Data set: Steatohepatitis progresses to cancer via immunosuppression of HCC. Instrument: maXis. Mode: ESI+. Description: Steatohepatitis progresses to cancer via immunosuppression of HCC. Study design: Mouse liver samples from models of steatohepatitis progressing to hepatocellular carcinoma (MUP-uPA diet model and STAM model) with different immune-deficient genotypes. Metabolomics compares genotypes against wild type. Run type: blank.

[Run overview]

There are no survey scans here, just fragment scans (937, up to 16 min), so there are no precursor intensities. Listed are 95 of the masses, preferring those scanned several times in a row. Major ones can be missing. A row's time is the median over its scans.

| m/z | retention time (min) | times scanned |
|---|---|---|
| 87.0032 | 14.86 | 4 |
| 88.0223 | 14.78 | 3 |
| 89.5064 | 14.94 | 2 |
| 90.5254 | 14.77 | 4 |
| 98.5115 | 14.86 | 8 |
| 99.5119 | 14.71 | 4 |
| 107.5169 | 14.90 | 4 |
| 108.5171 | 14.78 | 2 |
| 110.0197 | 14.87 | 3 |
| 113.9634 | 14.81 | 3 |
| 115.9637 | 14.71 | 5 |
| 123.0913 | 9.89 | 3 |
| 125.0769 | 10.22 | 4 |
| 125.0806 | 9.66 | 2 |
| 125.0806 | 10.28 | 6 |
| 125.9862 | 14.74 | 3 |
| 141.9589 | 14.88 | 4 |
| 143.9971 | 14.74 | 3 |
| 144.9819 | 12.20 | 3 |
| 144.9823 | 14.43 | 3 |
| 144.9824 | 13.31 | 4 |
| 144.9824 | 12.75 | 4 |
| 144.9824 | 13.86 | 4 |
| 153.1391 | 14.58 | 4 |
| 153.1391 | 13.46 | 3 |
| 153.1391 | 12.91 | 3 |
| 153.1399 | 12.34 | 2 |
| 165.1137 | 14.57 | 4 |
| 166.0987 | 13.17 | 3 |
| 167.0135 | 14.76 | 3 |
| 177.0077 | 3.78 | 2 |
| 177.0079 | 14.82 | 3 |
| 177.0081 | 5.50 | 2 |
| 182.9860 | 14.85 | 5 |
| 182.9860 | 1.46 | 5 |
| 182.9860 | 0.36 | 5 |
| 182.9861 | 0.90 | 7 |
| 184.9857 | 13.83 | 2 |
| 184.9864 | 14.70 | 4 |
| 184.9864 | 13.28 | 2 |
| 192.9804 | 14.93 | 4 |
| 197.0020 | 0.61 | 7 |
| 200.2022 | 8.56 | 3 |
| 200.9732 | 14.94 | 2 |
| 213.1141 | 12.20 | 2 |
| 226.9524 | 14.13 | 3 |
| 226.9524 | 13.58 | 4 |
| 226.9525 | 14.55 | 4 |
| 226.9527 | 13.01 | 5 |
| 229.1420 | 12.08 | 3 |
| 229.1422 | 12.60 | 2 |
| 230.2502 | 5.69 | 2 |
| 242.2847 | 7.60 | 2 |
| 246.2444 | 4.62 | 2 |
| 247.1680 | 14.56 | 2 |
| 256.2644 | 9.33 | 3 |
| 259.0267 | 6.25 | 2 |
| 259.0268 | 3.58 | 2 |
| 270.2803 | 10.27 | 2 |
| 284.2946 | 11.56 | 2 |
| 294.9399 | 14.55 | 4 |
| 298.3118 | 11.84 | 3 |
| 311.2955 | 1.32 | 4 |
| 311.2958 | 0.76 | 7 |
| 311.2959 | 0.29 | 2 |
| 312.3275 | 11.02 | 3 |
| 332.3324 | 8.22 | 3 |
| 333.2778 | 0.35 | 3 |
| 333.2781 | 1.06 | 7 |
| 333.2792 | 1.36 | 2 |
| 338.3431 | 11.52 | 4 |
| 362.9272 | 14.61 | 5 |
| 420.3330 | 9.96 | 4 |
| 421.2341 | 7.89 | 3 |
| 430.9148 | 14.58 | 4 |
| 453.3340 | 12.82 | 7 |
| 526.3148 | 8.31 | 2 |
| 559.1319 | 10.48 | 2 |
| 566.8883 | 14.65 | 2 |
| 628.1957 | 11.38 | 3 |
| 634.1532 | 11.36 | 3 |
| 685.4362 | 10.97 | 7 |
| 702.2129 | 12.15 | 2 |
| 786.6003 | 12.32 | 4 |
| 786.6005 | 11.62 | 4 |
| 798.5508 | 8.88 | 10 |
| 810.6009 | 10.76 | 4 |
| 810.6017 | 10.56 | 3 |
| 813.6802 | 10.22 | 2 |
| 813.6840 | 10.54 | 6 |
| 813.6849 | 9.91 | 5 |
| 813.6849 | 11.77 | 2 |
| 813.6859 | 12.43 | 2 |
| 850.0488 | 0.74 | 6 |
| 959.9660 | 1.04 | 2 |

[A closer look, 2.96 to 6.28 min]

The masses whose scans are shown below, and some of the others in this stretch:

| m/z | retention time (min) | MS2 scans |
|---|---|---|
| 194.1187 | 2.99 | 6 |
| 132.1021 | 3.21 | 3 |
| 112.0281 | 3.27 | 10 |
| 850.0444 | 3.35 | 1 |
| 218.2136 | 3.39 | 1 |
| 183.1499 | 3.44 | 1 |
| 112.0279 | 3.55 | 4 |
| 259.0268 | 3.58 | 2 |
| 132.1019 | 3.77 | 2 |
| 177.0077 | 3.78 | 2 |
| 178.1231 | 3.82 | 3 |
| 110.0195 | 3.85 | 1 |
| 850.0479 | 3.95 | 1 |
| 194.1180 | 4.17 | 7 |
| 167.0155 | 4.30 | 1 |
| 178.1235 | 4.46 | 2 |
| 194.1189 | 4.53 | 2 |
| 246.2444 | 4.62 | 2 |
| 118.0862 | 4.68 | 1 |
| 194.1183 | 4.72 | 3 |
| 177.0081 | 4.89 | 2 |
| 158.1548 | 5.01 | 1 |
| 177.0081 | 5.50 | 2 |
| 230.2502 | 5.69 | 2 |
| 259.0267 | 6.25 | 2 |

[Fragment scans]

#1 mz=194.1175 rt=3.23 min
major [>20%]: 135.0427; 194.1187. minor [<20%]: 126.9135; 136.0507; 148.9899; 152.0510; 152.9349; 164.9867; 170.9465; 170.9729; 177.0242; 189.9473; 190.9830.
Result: Ion formula probably C11H16NO2+.

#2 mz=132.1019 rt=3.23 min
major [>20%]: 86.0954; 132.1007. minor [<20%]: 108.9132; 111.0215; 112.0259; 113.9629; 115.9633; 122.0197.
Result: [M+H]+ of C6H13NO2; a weak lead is Leucine, CC(C)CC(N)C(=O)O or something close to it.
Annotated peaks:
- 86.0954: C5H12N+ (loss of CH2O2)
- 132.1007: C6H14NO2+ precursor

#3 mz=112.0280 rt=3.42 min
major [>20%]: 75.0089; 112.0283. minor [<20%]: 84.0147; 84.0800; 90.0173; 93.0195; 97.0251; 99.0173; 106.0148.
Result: Formula: undetermined. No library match.

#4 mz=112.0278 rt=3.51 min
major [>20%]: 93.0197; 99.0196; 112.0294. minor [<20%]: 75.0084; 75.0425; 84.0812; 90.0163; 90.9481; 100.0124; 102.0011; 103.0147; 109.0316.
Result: Formula: undetermined. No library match.

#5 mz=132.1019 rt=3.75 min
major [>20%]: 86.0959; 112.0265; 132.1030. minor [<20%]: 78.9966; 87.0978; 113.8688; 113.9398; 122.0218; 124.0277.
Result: Ion C6H14NO2+, likely [M+H]+ of C6H13NO2; structure open. This scan alone may not settle the call.
Ranked candidates for C6H13NO2 [M+H]+:
- Isoleucine, CCC(C)C(N)C(=O)O: 0.11
- Leucine, CC(C)CC(N)C(=O)O: 0.05
- not listed: 0.84
Annotated peaks:
- 86.0959: C5H12N+ (loss of CH2O2)
- 132.1030: C6H14NO2+ precursor

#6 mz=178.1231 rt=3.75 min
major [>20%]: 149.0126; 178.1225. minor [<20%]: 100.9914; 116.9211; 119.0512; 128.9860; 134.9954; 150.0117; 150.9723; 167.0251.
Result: Ion formula probably C11H16NO+. This scan alone may not settle the call.

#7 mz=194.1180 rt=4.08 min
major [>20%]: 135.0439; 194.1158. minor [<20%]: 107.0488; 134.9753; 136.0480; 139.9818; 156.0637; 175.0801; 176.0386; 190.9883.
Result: Ion formula probably C11H16NO2+.

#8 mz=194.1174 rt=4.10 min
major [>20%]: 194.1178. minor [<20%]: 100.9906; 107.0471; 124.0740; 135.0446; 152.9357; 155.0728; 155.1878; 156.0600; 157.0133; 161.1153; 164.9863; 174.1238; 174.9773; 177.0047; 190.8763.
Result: Ion formula probably C11H16NO2+.

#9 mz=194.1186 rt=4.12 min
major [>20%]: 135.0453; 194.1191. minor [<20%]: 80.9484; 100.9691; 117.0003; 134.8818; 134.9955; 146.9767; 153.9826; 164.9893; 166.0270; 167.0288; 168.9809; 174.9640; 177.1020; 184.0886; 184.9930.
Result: Ion formula probably C11H16NO2+. This scan alone may not settle the call.

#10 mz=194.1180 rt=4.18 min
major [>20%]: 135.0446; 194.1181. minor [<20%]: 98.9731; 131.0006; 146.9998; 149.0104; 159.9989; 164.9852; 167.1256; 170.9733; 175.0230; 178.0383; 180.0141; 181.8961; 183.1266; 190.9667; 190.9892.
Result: Ion formula probably C11H16NO2+. This scan alone may not settle the call.

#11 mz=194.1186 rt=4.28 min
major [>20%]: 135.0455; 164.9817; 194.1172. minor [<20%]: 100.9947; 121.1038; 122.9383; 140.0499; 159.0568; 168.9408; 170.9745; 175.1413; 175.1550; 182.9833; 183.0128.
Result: Ion formula probably C11H16NO2+. This scan alone may not settle the call.

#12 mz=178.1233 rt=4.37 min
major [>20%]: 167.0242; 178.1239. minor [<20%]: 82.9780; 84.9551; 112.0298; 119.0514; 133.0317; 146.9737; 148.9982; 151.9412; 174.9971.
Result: Composition C11H16NO+; not identified further. This scan alone may not settle the call.

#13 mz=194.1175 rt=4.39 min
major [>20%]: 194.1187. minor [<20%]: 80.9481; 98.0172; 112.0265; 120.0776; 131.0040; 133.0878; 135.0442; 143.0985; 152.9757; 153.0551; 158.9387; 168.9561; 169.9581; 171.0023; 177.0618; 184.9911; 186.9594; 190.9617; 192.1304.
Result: Ion formula probably C11H16NO2+.

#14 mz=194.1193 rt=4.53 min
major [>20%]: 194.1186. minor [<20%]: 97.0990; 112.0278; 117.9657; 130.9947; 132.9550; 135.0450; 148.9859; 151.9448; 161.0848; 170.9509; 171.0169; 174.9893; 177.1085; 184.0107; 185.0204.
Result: Ion formula probably C11H16NO2+. This scan alone may not settle the call.

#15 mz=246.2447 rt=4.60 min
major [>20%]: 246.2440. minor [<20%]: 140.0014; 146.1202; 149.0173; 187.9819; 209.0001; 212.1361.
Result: Composition C14H32NO2+; not identified further. This scan alone may not settle the call.

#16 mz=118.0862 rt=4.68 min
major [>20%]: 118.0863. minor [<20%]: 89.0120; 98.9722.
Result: Ion formula probably C5H12NO2+. This scan alone may not settle the call.

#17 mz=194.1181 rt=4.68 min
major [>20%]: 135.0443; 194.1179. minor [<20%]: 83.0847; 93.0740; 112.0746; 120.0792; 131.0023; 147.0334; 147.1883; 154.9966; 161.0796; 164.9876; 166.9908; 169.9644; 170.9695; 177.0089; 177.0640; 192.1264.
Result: Composition C11H16NO2+; not identified further. This scan alone may not settle the call.

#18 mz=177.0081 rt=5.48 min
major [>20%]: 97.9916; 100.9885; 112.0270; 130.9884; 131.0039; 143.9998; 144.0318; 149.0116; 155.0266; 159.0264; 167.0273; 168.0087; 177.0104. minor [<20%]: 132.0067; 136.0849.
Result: Likely metal adduct ion. This scan alone may not settle the call.

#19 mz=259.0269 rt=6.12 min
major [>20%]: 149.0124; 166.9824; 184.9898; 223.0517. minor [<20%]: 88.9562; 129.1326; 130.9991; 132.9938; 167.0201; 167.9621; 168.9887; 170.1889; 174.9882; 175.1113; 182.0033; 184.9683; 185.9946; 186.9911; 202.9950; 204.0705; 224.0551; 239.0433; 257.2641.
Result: Precursor loses HCl to 223.0517, C3H9NO2 to 167.9621. Formula: undetermined. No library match.

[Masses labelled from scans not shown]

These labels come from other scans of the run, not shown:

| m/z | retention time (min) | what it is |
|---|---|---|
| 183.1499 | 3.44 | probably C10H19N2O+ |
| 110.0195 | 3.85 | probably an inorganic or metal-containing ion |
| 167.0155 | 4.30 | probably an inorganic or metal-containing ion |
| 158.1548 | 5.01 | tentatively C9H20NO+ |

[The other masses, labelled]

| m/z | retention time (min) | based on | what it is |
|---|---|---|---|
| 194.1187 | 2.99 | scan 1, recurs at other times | tentatively C11H16NO2+ (perhaps background, or a peak's tail) |
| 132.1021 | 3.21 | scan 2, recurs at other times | tentatively Leucine or an isomer, C6H13NO2 [M+H]+ (perhaps background, or a peak's tail) |
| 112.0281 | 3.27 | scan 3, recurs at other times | not assigned (perhaps background, or a peak's tail) |
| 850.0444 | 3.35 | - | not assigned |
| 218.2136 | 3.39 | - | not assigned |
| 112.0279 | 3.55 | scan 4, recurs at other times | not assigned (perhaps background, or a peak's tail) |
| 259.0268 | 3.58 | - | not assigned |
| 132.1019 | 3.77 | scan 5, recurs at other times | probably C6H13NO2 [M+H]+ (perhaps background, or a peak's tail) |
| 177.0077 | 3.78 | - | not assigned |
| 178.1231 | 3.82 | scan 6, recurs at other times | tentatively C11H16NO+ (perhaps background, or a peak's tail) |
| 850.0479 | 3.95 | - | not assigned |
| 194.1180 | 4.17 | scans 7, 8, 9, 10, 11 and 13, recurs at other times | tentatively C11H16NO2+ (perhaps background, or a peak's tail) |
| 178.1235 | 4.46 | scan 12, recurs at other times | probably C11H16NO+ (perhaps background, or a peak's tail) |
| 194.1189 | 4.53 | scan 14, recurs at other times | tentatively C11H16NO2+ (perhaps background, or a peak's tail) |
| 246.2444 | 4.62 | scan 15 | probably C14H32NO2+ |
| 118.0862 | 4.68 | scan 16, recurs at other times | tentatively C5H12NO2+ (perhaps background, or a peak's tail) |
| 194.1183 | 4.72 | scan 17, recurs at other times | probably C11H16NO2+ (perhaps background, or a peak's tail) |
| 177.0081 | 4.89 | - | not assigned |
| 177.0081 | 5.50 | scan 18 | probably a metal adduct ion |
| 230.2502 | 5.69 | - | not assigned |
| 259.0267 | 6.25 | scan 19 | not assigned |